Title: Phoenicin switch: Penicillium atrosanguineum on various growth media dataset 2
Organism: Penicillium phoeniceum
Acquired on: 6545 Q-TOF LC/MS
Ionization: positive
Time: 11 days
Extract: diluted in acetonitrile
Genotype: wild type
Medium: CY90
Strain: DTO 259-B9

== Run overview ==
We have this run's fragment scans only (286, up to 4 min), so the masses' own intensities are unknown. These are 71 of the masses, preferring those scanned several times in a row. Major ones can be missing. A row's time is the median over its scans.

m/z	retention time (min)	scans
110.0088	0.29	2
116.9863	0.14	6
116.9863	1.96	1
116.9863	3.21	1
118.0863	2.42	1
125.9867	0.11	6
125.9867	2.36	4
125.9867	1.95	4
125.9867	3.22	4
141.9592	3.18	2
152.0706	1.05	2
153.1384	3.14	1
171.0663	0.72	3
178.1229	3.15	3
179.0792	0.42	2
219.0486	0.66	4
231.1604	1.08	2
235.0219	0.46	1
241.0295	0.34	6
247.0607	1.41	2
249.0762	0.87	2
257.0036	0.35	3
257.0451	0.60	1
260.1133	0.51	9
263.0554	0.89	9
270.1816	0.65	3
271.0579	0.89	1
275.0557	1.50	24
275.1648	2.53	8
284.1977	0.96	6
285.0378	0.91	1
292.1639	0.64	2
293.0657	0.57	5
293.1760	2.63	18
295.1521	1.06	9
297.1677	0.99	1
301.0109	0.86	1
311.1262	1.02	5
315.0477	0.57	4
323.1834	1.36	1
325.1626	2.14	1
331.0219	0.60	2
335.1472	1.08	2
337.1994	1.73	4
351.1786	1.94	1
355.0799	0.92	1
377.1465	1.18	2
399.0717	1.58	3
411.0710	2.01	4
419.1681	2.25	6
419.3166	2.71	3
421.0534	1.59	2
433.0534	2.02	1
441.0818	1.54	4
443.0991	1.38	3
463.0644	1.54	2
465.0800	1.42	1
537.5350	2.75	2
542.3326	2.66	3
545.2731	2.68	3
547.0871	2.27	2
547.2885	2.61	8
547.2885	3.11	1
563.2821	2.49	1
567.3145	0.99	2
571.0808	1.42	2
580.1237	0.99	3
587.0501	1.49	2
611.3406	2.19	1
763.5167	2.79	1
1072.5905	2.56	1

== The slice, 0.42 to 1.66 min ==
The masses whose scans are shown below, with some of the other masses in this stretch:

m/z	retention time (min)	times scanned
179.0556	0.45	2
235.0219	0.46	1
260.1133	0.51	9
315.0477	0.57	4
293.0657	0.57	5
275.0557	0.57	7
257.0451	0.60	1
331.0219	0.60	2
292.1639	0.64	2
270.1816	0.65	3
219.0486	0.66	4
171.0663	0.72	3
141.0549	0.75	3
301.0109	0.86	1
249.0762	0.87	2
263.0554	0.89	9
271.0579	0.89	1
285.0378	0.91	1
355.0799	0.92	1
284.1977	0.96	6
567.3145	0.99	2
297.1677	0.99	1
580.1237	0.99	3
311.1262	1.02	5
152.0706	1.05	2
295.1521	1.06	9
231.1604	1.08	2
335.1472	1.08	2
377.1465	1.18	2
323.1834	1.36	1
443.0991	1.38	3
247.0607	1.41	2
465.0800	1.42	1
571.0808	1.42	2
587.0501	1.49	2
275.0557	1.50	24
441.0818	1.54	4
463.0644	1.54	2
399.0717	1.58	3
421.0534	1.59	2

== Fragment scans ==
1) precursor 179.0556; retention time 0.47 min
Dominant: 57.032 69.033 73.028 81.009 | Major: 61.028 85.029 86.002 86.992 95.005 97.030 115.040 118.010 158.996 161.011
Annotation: Ion C6H11O6+, likely [M+H]+ of C6H10O6; structure open.
Annotated peaks: 57.032: C3H5O+; 61.028: C2H5O2+; 69.033: C4H5O+; 73.028: C3H5O2+; 85.029: C4H5O2+ loss of C2H6O4; 97.030: C5H5O2+; 115.040: C5H7O3+ loss of CH2O2 + H2O
Candidates for C6H10O6 [M+H]+, with the chance of each: 11% 3-keto-galactose, O=C1C(O)C(O)OC(CO)C1O; 9% 6-dehydro-glucose, O=CC1OC(O)C(O)C(O)C1O; 8% Glucono-1,5-lactone, O=C1OC(CO)C(O)C(O)C1O; 72% none of these

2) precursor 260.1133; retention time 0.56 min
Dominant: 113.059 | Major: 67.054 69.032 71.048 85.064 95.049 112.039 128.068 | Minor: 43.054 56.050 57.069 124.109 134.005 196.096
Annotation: Ion formula probably C11H18NO6+.
Annotated peaks: 43.054: C3H7+; 56.050: C3H6N+; 57.069: C4H9+; 67.054: C5H7+; 69.032: C4H5O+; 71.048: C4H7O+; 85.064: C5H9O+; 95.049: C6H7O+; 112.039: C5H6NO2+; 113.059: C6H9O2+; 196.096: C10H14NO3+ loss of CH2O2 + H2O

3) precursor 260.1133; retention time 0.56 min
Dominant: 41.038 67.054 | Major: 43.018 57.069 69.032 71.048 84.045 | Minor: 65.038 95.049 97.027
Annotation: Ion formula probably C11H18NO6+.
Annotated peaks: 41.038: C3H5+; 43.018: C2H3O+; 57.069: C4H9+; 65.038: C5H5+; 67.054: C5H7+; 69.032: C4H5O+; 71.048: C4H7O+; 84.045: C4H6NO+; 95.049: C6H7O+; 97.027: C5H5O2+

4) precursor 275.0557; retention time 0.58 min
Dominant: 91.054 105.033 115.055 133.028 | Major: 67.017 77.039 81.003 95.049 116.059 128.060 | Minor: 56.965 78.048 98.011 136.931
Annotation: Ion formula probably C14H11O6+. This scan alone may not settle the call.
Annotated peaks: 67.017: C4H3O+; 77.039: C6H5+; 91.054: C7H7+; 95.049: C6H7O+; 105.033: C7H5O+; 115.055: C9H7+; 133.028: C8H5O2+

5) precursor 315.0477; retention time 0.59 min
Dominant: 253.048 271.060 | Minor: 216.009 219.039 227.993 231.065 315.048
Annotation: Ion C14H12NaO7+, likely [M+Na]+ of C14H12O7; structure open. This ion alone may not settle the call.
Annotated peaks: 219.039: C13H8NaO2+ loss of CH4O5; 253.048: C13H10NaO4+ loss of CH2O3; 315.048: C14H12NaO7+ precursor

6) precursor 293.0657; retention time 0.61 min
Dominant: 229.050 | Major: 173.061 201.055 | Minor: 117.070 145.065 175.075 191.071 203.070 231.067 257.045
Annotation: Appears at about the same time as scan 5, and the two masses fit one molecule, C14H12O7, as [M+Na]+ there and [M+H]+ here. So this ion is probably C14H13O7+.
Annotated peaks: 117.070: C9H9+; 145.065: C10H9O+; 173.061: C11H9O2+; 175.075: C11H11O2+; 191.071: C11H11O3+; 201.055: C12H9O3+ loss of C2H4O4; 203.070: C12H11O3+ loss of C2H2O4; 229.050: C13H9O4+ loss of CH2O2 + H2O; 231.067: C13H11O4+ loss of CH2O3; 257.045: C14H9O5+ loss of 2 H2O

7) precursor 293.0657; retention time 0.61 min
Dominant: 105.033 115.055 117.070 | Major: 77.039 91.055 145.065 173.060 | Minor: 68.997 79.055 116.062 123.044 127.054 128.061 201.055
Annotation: Elutes with scan 5, and the two masses fit one molecule, C14H12O7, as [M+Na]+ there and [M+H]+ here. The ion is then C14H13O7+.
Annotated peaks: 68.997: C3HO2+; 77.039: C6H5+; 79.055: C6H7+; 91.055: C7H7+; 105.033: C7H5O+; 115.055: C9H7+; 117.070: C9H9+; 123.044: C7H7O2+; 127.054: C10H7+; 145.065: C10H9O+; 173.060: C11H9O2+; 201.055: C12H9O3+ loss of C2H4O4

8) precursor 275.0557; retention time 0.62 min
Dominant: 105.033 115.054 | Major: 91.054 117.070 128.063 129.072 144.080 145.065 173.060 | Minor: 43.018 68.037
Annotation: Ion formula probably C14H11O6+.
Annotated peaks: 43.018: C2H3O+; 91.054: C7H7+; 105.033: C7H5O+; 115.054: C9H7+; 145.065: C10H9O+; 173.060: C11H9O2+
Candidates for C14H10O6 [M+H]+, with the chance of each: 14% 3-[2-(2,5-dioxooxolan-3-yl)phenyl]oxolane-2,5-dione, O=C1CC(c2ccccc2C2CC(=O)OC2=O)C(=O)O1; 4% 3-[4-(2,5-dioxooxolan-3-yl)phenyl]oxolane-2,5-dione, O=C1CC(c2ccc(C3CC(=O)OC3=O)cc2)C(=O)O1; 82% none of these

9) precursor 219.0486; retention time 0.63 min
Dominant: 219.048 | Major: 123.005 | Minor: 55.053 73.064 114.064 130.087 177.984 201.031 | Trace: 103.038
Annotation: By mass alone: 103.038 C4H7O3+, 55.053 C4H7+.

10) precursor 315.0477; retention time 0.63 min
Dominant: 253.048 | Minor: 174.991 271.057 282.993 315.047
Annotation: Ion C14H12NaO7+, likely [M+Na]+ of C14H12O7; structure open. This ion alone may not settle the call.
Annotated peaks: 253.048: C13H10NaO4+ loss of CH2O3; 271.057: C13H12NaO5+ loss of CO2; 315.047: C14H12NaO7+ precursor

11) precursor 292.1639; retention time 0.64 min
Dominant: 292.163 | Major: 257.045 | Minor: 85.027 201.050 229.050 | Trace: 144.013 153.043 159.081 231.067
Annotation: The ion is C13H23N3NaO3+. This ion alone may not settle the call.

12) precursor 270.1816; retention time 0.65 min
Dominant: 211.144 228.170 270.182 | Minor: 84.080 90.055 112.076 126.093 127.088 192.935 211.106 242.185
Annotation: Ion C13H24N3O3+, likely [M+H]+ of C13H23N3O3; structure open. Class: Carboxylic acids and derivatives. This scan alone may not settle the call.
Annotated peaks: 84.080: C5H10N+; 90.055: C3H8NO2+; 112.076: C6H10NO+; 126.093: C7H12NO+; 211.106: C10H15N2O3+ loss of C3H9N; 211.144: C11H19N2O2+ loss of C2H5NO; 228.170: C11H22N3O2+ loss of C2H2O; 242.185: C12H24N3O2+ loss of CO; 270.182: C13H24N3O3+ precursor
Candidates for C13H23N3O3 [M+H]+, with the chance of each: 15% CC(=O)NCCCCC1NC(=O)C(C(C)C)NC1=O (in silico); 85% none of these

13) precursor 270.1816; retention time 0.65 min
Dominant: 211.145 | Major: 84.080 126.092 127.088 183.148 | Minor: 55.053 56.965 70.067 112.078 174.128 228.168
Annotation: Ion C13H24N3O3+, likely [M+H]+ of C13H23N3O3; structure open. Class: Carboxylic acids and derivatives.
Annotated peaks: 55.053: C4H7+; 84.080: C5H10N+; 126.092: C7H12NO+; 127.088: C6H11N2O+; 174.128: C12H16N+; 183.148: C10H19N2O+ loss of C3H5NO2; 211.145: C11H19N2O2+ loss of C2H5NO; 228.168: C11H22N3O2+ loss of C2H2O
Candidates for C13H23N3O3 [M+H]+, with the chance of each: 16% CC(=O)NCCCCC1NC(=O)C(C(C)C)NC1=O (in silico); 84% none of these

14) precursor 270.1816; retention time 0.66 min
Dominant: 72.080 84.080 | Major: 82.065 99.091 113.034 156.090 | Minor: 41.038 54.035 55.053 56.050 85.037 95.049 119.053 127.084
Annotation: Tentative formulas, best first: C13H24N3O3+, score 0.22. By mass alone: 99.091 C5H11N2+, 84.080 C5H10N+, 72.080 C4H10N+, 56.050 C3H6N+, 55.053 C4H7+, 54.035 C3H4N+, 41.038 C3H5+. Commonly read as 84.080 (lysine or pipecolate immonium), though other structures fit.

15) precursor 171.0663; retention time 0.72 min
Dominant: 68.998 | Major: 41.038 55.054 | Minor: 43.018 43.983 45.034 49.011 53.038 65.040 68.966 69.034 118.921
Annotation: Ion C8H11O4+, likely [M+H]+ of C8H10O4; structure open.
Annotated peaks: 41.038: C3H5+; 43.018: C2H3O+; 45.034: C2H5O+; 53.038: C4H5+; 55.054: C4H7+; 65.040: C5H5+; 68.998: C3HO2+; 69.034: C4H5O+
Candidates for C8H10O4 [M+H]+, with the chance of each: 7% methyl 4-cyclopropyl-2,4-dioxobutanoate, COC(=O)C(=O)CC(=O)C1CC1; 5% methyl 2-hydroxy-4-oxocyclohex-2-ene-1-carboxylate, COC(=O)C1CCC(=O)C=C1O; 3% methyl 2,6-dioxocyclohexane-1-carboxylate, COC(=O)C1C(=O)CCCC1=O; 85% none of these

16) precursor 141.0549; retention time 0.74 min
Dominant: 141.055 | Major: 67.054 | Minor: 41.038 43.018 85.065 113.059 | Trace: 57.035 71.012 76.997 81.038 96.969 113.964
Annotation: Ion C7H9O3+, likely [M+H]+ of C7H8O3; structure open.
Annotated peaks: 41.038: C3H5+; 43.018: C2H3O+ loss of C5H6O2; 57.035: C3H5O+ loss of C4H4O2; 67.054: C5H7+ loss of C2H2O3; 71.012: C3H3O2+ loss of C4H6O; 85.065: C5H9O+ loss of C2O2; 113.059: C6H9O2+ loss of CO; 141.055: C7H9O3+ precursor
Candidates for C7H8O3 [M+H]+, with the chance of each: 27% 3-(1-hydroxyethylidene)-4-methylideneoxolan-2-one, C=C1COC(=O)C1=C(C)O; 12% 4-oxo-5-oxaspiro[2.4]heptane-2-carbaldehyde, O=CC1CC12CCOC2=O; 10% 2,9-dioxabicyclo[4.2.1]non-4-en-8-one, O=C1CC2C=CCOC1O2; 51% none of these

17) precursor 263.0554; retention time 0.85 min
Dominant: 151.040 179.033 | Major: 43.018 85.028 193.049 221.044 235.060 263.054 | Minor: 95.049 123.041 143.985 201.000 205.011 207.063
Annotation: Ion C13H11O6+, likely [M+H]+ of C13H10O6; structure open.
Annotated peaks: 43.018: C2H3O+; 85.028: C4H5O2+; 95.049: C6H7O+; 151.040: C8H7O3+; 179.033: C9H7O4+ loss of C4H4O2; 193.049: C10H9O4+ loss of C3H2O2; 207.063: C11H11O4+ loss of C2O2; 221.044: C11H9O5+ loss of C2H2O; 235.060: C12H11O5+ loss of CO; 263.054: C13H11O6+ precursor
Candidates for C13H10O6 [M+H]+, with the chance of each: 34% CC1=CC(=O)C(=Cc2c(O)cc(C)oc2=O)C(=O)O1; 6% Erubescenschromone A, CC1=CC(=O)C2(COc3cc(O)c(O)cc3C2=O)O1; 60% none of these

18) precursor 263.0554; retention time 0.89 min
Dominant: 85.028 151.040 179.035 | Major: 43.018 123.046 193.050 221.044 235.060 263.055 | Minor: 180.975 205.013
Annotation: Ion C13H11O6+, likely [M+H]+ of C13H10O6; structure open.
Annotated peaks: 43.018: C2H3O+; 85.028: C4H5O2+; 123.046: C7H7O2+; 151.040: C8H7O3+; 179.035: C9H7O4+ loss of C4H4O2; 193.050: C10H9O4+ loss of C3H2O2; 221.044: C11H9O5+ loss of C2H2O; 235.060: C12H11O5+ loss of CO; 263.055: C13H11O6+ precursor
Candidates for C13H10O6 [M+H]+, with the chance of each: 34% CC1=CC(=O)C(=Cc2c(O)cc(C)oc2=O)C(=O)O1; 6% Erubescenschromone A, CC1=CC(=O)C2(COc3cc(O)c(O)cc3C2=O)O1; 60% none of these

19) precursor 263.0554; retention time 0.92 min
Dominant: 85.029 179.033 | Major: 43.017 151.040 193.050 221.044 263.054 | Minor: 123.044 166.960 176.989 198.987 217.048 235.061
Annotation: Ion C13H11O6+, likely [M+H]+ of C13H10O6; structure open.
Annotated peaks: 43.017: C2H3O+; 85.029: C4H5O2+; 123.044: C7H7O2+; 151.040: C8H7O3+; 179.033: C9H7O4+ loss of C4H4O2; 193.050: C10H9O4+ loss of C3H2O2; 217.048: C12H9O4+ loss of CH2O2; 221.044: C11H9O5+ loss of C2H2O; 235.061: C12H11O5+ loss of CO; 263.054: C13H11O6+ precursor
Candidates for C13H10O6 [M+H]+, with the chance of each: 34% CC1=CC(=O)C(=Cc2c(O)cc(C)oc2=O)C(=O)O1; 6% Erubescenschromone A, CC1=CC(=O)C2(COc3cc(O)c(O)cc3C2=O)O1; 60% none of these

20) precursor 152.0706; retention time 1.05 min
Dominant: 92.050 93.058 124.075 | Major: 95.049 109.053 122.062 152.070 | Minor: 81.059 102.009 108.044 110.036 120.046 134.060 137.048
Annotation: The ion is C8H10NO2+. Class: Benzene and substituted derivatives.
Annotated peaks: 92.050: C6H6N+ loss of C2H4O2; 95.049: C6H7O+ loss of C2H3NO; 108.044: C6H6NO+ loss of C2H4O; 124.075: C7H10NO+ loss of CO; 134.060: C8H8NO+ loss of H2O; 152.070: C8H10NO2+ precursor

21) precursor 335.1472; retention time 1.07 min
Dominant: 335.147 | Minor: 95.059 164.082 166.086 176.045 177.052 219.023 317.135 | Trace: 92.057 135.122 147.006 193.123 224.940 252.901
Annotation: Mass differences fit H2O to 317.135.

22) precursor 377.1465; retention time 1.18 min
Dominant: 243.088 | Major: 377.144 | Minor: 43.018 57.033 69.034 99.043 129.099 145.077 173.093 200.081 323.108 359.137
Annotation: C17H20N4O6, [M+H]+: Riboflavin or an isomer (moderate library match). C(C(O)C(O)C(O)CO)n1c2nc(=O)[nH]c(=O)c-2nc2cc(C)c(C)cc21.
Annotated peaks: 57.033: C3H5O+; 69.034: C4H5O+; 99.043: C5H7O2+; 200.081: C11H10N3O+; 359.137: C17H19N4O5+ loss of H2O; 377.144: C17H21N4O6+ precursor

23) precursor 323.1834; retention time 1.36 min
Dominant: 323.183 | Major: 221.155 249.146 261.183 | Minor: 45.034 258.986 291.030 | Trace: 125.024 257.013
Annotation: Tentative formulas, best first: C18H27O5+, score 0.38. By mass alone: 45.034 C2H5O+.

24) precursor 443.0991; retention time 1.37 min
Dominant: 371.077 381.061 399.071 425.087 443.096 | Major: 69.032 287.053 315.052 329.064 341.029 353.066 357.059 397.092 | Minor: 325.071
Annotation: Ion C22H19O10+, likely [M+H]+ of C22H18O10; structure open.
Annotated peaks: 69.032: C4H5O+; 287.053: C15H11O6+; 315.052: C16H11O7+; 325.071: C18H13O6+; 329.064: C17H13O7+; 341.029: C17H9O8+; 353.066: C19H13O7+ loss of C3H6O3; 357.059: C18H13O8+ loss of C4H6O2; 371.077: C19H15O8+ loss of C3H4O2; 381.061: C20H13O8+ loss of C2H6O2; 397.092: C21H17O8+ loss of CH2O2; 399.071: C20H15O9+ loss of C2H4O; 425.087: C22H17O9+ loss of H2O; 443.096: C22H19O10+ precursor

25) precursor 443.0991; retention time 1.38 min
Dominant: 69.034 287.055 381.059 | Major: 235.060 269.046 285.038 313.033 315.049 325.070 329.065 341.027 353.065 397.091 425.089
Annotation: Ion C22H19O10+, likely [M+H]+ of C22H18O10; structure open.
Annotated peaks: 69.034: C4H5O+; 235.060: C12H11O5+; 269.046: C15H9O5+; 285.038: C15H9O6+; 287.055: C15H11O6+; 313.033: C16H9O7+; 315.049: C16H11O7+; 325.070: C18H13O6+; 329.065: C17H13O7+; 341.027: C17H9O8+; 353.065: C19H13O7+ loss of C3H6O3; 381.059: C20H13O8+ loss of C2H6O2; 397.091: C21H17O8+ loss of CH2O2; 425.089: C22H17O9+ loss of H2O

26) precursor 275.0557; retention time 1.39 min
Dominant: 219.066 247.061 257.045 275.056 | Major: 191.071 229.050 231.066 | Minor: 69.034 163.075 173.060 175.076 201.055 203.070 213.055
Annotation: Ion formula probably C14H11O6+.
Annotated peaks: 69.034: C4H5O+; 173.060: C11H9O2+; 175.076: C11H11O2+ loss of C3O4; 191.071: C11H11O3+ loss of C3O3; 201.055: C12H9O3+ loss of C2H2O3; 203.070: C12H11O3+ loss of C2O3; 213.055: C13H9O3+ loss of CH2O3; 219.066: C12H11O4+ loss of C2O2; 229.050: C13H9O4+ loss of CH2O2; 231.066: C13H11O4+ loss of CO2; 247.061: C13H11O5+ loss of CO; 257.045: C14H9O5+ loss of H2O; 275.056: C14H11O6+ precursor

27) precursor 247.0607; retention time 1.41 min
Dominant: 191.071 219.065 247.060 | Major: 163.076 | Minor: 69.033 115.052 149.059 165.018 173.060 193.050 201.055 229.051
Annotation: The ion is C13H11O5+.
Annotated peaks: 69.033: C4H5O+; 115.052: C9H7+; 149.059: C9H9O2+ loss of C4H2O3; 163.076: C10H11O2+ loss of C3O3; 165.018: C8H5O4+ loss of C5H6O; 173.060: C11H9O2+ loss of C2H2O3; 191.071: C11H11O3+ loss of C2O2; 193.050: C10H9O4+ loss of C3H2O; 201.055: C12H9O3+ loss of CH2O2; 219.065: C12H11O4+ loss of CO; 229.051: C13H9O4+ loss of H2O; 247.060: C13H11O5+ precursor

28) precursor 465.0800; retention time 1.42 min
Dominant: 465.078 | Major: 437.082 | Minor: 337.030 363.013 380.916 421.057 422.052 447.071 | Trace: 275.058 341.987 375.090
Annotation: Comes out with scan 24, and the two masses fit one molecule, C22H18O10, as [M+H]+ there and [M+Na]+ here. So this ion is probably C22H18NaO10+.
Annotated peaks: 437.082: C21H18NaO9+ loss of CO; 447.071: C22H16NaO9+ loss of H2O; 465.078: C22H18NaO10+ precursor

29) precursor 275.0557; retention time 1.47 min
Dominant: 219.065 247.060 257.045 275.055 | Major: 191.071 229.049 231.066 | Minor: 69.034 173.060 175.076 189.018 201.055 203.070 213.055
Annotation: Ion formula probably C14H11O6+.
Annotated peaks: 69.034: C4H5O+; 173.060: C11H9O2+; 175.076: C11H11O2+ loss of C3O4; 191.071: C11H11O3+ loss of C3O3; 201.055: C12H9O3+ loss of C2H2O3; 203.070: C12H11O3+ loss of C2O3; 213.055: C13H9O3+ loss of CH2O3; 219.065: C12H11O4+ loss of C2O2; 229.049: C13H9O4+ loss of CH2O2; 231.066: C13H11O4+ loss of CO2; 247.060: C13H11O5+ loss of CO; 257.045: C14H9O5+ loss of H2O; 275.055: C14H11O6+ precursor

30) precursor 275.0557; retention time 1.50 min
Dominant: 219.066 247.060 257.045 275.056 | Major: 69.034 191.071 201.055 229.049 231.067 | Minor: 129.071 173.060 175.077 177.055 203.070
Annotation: Ion C14H11O6+, likely [M+H]+ of C14H10O6; structure open.
Annotated peaks: 69.034: C4H5O+; 129.071: C10H9+; 173.060: C11H9O2+; 175.077: C11H11O2+ loss of C3O4; 177.055: C10H9O3+ loss of C4H2O3; 191.071: C11H11O3+ loss of C3O3; 201.055: C12H9O3+ loss of C2H2O3; 203.070: C12H11O3+ loss of C2O3; 219.066: C12H11O4+ loss of C2O2; 229.049: C13H9O4+ loss of CH2O2; 231.067: C13H11O4+ loss of CO2; 247.060: C13H11O5+ loss of CO; 257.045: C14H9O5+ loss of H2O; 275.056: C14H11O6+ precursor
Candidates for C14H10O6 [M+H]+, with the chance of each: 6% 3,4,8,9-tetrahydroxy-1-methylbenzo[c]chromen-6-one, Cc1cc(O)c(O)c2oc(=O)c3cc(O)c(O)cc3c12; 4% 3,4,9,10-tetrahydroxy-8-methylbenzo[c]chromen-6-one, Cc1cc2c(=O)oc3c(O)c(O)ccc3c2c(O)c1O; 4% 1,2,3-trihydroxy-6-methoxyxanthen-9-one, COc1ccc2c(=O)c3c(O)c(O)c(O)cc3oc2c1; 86% none of these

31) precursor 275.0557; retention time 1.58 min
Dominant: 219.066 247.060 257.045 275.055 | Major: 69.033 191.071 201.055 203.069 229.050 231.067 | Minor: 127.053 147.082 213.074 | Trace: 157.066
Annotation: Ion C14H11O6+, likely [M+H]+ of C14H10O6; structure open.
Annotated peaks: 69.033: C4H5O+; 127.053: C10H7+; 157.066: C11H9O+; 191.071: C11H11O3+ loss of C3O3; 201.055: C12H9O3+ loss of C2H2O3; 203.069: C12H11O3+ loss of C2O3; 219.066: C12H11O4+ loss of C2O2; 229.050: C13H9O4+ loss of CH2O2; 231.067: C13H11O4+ loss of CO2; 247.060: C13H11O5+ loss of CO; 257.045: C14H9O5+ loss of H2O; 275.055: C14H11O6+ precursor
Candidates for C14H10O6 [M+H]+, with the chance of each: 6% 3,4,8,9-tetrahydroxy-1-methylbenzo[c]chromen-6-one, Cc1cc(O)c(O)c2oc(=O)c3cc(O)c(O)cc3c12; 4% 3,4,9,10-tetrahydroxy-8-methylbenzo[c]chromen-6-one, Cc1cc2c(=O)oc3c(O)c(O)ccc3c2c(O)c1O; 4% 1,2,3-trihydroxy-6-methoxyxanthen-9-one, COc1ccc2c(=O)c3c(O)c(O)c(O)cc3oc2c1; 86% none of these

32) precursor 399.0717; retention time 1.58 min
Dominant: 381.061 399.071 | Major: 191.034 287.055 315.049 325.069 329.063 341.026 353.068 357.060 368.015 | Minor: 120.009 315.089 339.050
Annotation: Ion C20H15O9+, likely [M+H]+ of C20H14O9; structure open.
Annotated peaks: 191.034: C10H7O4+; 287.055: C15H11O6+; 315.049: C16H11O7+ loss of C4H4O2; 315.089: C17H15O6+ loss of C3O3; 325.069: C18H13O6+ loss of C2H2O3; 329.063: C17H13O7+ loss of C3H2O2; 339.050: C18H11O7+ loss of C2H4O2; 341.026: C17H9O8+ loss of C3H6O; 353.068: C19H13O7+ loss of CH2O2; 357.060: C18H13O8+ loss of C2H2O; 381.061: C20H13O8+ loss of H2O; 399.071: C20H15O9+ precursor

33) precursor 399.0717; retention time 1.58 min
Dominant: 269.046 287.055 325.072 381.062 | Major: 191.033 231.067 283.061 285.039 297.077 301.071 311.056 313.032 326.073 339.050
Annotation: Ion C20H15O9+, likely [M+H]+ of C20H14O9; structure open.
Annotated peaks: 191.033: C10H7O4+; 231.067: C13H11O4+; 269.046: C15H9O5+; 283.061: C16H11O5+; 285.039: C15H9O6+; 287.055: C15H11O6+; 297.077: C17H13O5+; 301.071: C16H13O6+ loss of C4H2O3; 311.056: C17H11O6+ loss of C3H4O3; 313.032: C16H9O7+ loss of C4H6O2; 325.072: C18H13O6+ loss of C2H2O3; 339.050: C18H11O7+ loss of C2H4O2; 381.062: C20H13O8+ loss of H2O

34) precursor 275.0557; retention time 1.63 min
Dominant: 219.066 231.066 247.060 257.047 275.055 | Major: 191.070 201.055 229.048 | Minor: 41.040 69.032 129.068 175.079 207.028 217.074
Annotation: Ion formula probably C14H11O6+.
Annotated peaks: 41.040: C3H5+; 69.032: C4H5O+; 129.068: C10H9+; 191.070: C11H11O3+ loss of C3O3; 201.055: C12H9O3+ loss of C2H2O3; 207.028: C10H7O5+ loss of C4H4O; 219.066: C12H11O4+ loss of C2O2; 229.048: C13H9O4+ loss of CH2O2; 231.066: C13H11O4+ loss of CO2; 247.060: C13H11O5+ loss of CO; 257.047: C14H9O5+ loss of H2O; 275.055: C14H11O6+ precursor
Candidates for C14H10O6 [M+H]+, with the chance of each: 6% 3,4,8,9-tetrahydroxy-1-methylbenzo[c]chromen-6-one, Cc1cc(O)c(O)c2oc(=O)c3cc(O)c(O)cc3c12; 4% 3,4,9,10-tetrahydroxy-8-methylbenzo[c]chromen-6-one, Cc1cc2c(=O)oc3c(O)c(O)ccc3c2c(O)c1O; 4% 1,2,3-trihydroxy-6-methoxyxanthen-9-one, COc1ccc2c(=O)c3c(O)c(O)c(O)cc3oc2c1; 86% none of these

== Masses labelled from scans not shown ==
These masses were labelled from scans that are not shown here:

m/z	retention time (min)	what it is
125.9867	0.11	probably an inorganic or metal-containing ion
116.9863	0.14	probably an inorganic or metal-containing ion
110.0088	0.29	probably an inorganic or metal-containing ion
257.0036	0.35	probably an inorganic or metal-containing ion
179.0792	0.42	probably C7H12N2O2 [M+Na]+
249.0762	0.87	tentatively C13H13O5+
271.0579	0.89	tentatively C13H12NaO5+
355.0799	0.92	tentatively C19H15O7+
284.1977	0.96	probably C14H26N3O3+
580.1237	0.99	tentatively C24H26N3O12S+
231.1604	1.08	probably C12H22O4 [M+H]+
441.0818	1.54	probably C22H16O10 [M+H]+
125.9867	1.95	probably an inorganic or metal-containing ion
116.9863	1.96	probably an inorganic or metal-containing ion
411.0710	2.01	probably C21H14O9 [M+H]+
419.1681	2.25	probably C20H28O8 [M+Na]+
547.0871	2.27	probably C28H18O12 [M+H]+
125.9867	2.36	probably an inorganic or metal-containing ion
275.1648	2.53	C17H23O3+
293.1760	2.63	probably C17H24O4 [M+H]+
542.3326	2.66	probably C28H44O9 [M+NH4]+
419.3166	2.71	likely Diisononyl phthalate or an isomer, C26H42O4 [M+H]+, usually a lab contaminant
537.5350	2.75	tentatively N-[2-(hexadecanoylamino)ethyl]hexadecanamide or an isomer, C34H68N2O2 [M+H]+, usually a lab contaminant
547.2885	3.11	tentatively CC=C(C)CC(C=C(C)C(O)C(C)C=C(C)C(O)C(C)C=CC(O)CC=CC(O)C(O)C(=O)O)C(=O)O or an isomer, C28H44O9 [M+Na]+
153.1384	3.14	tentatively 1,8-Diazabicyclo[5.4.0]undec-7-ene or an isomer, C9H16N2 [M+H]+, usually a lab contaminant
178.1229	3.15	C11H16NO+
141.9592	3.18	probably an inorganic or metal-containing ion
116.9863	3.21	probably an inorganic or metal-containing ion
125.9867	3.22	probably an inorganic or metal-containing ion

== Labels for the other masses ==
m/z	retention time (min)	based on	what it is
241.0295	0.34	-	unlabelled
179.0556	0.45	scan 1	probably C6H10O6 [M+H]+
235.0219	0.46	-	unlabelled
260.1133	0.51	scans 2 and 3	tentatively C11H18NO6+
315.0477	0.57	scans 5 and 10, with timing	probably [M+Na]+ of the molecule that gives 293.0657 (C14H12O7)
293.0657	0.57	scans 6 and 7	probably C14H12O7 [M+H]+
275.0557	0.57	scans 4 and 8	tentatively C14H11O6+
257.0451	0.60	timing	probably [M+H-2H2O]+ of the molecule that gives 293.0657 (C14H12O7)
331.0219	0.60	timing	probably [M+K]+ of the molecule that gives 293.0657 (C14H12O7)
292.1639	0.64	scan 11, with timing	probably [M+Na]+ of the molecule that gives 270.1816 (C13H23N3O3)
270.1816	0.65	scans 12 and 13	probably C13H23N3O3 [M+H]+
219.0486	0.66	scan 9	unlabelled
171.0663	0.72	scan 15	probably C8H10O4 [M+H]+
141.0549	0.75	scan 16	probably C7H8O3 [M+H]+
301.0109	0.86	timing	probably [M+K]+ of the molecule that gives 263.0554 (C13H10O6)
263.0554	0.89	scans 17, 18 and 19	probably C13H10O6 [M+H]+
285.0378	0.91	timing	probably [M+Na]+ of the molecule that gives 263.0554 (C13H10O6)
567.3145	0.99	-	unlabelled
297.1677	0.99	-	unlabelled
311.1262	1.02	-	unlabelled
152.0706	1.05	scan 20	C8H10NO2+
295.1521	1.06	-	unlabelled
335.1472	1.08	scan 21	unlabelled
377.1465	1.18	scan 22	tentatively Riboflavin or an isomer, C17H20N4O6 [M+H]+
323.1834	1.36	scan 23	unlabelled
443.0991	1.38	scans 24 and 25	probably C22H18O10 [M+H]+
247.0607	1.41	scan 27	C13H11O5+
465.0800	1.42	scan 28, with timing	probably [M+Na]+ of the molecule that gives 443.0991 (C22H18O10)
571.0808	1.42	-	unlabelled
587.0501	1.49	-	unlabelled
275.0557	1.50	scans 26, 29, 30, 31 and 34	probably C14H10O6 [M+H]+
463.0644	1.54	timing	probably [M+Na]+ of the molecule that gives 441.0818 (C22H16O10)
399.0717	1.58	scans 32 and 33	probably C20H14O9 [M+H]+
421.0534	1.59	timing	probably [M+Na]+ of the molecule that gives 399.0717 (C20H14O9)
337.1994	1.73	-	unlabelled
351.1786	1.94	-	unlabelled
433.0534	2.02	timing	probably [M+Na]+ of the molecule that gives 411.0710 (C21H14O9)
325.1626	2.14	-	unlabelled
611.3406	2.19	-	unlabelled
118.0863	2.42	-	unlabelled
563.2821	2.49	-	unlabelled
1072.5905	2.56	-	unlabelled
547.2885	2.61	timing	probably [M+Na]+ of the molecule that gives 542.3326 (C28H44O9)
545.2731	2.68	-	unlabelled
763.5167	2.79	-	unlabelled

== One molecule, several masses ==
- At 0.57 min, 4 masses probably come from one molecule, C14H12O7: 293.0657 [M+H]+, 315.0477 [M+Na]+, 331.0219 [M+K]+ and 257.0451 [M+H-2H2O]+.
- At 0.65 min, 2 masses probably come from one molecule, C13H23N3O3: 270.1816 [M+H]+ and 292.1639 [M+Na]+.
- At 0.89 min, 3 masses probably come from one molecule, C13H10O6: 263.0554 [M+H]+, 285.0378 [M+Na]+ and 301.0109 [M+K]+.
- At 1.38 min, 2 masses probably come from one molecule, C22H18O10: 443.0991 [M+H]+ and 465.0800 [M+Na]+.
- At 1.54 min, 2 masses probably come from one molecule, C22H16O10: 441.0818 [M+H]+ and 463.0644 [M+Na]+.
- At 1.58 min, 2 masses probably come from one molecule, C20H14O9: 399.0717 [M+H]+ and 421.0534 [M+Na]+.
- At 2.01 min, 2 masses probably come from one molecule, C21H14O9: 411.0710 [M+H]+ and 433.0534 [M+Na]+.
- At 2.66 min, 2 masses probably come from one molecule, C28H44O9: 542.3326 [M+NH4]+ and 547.2885 [M+Na]+.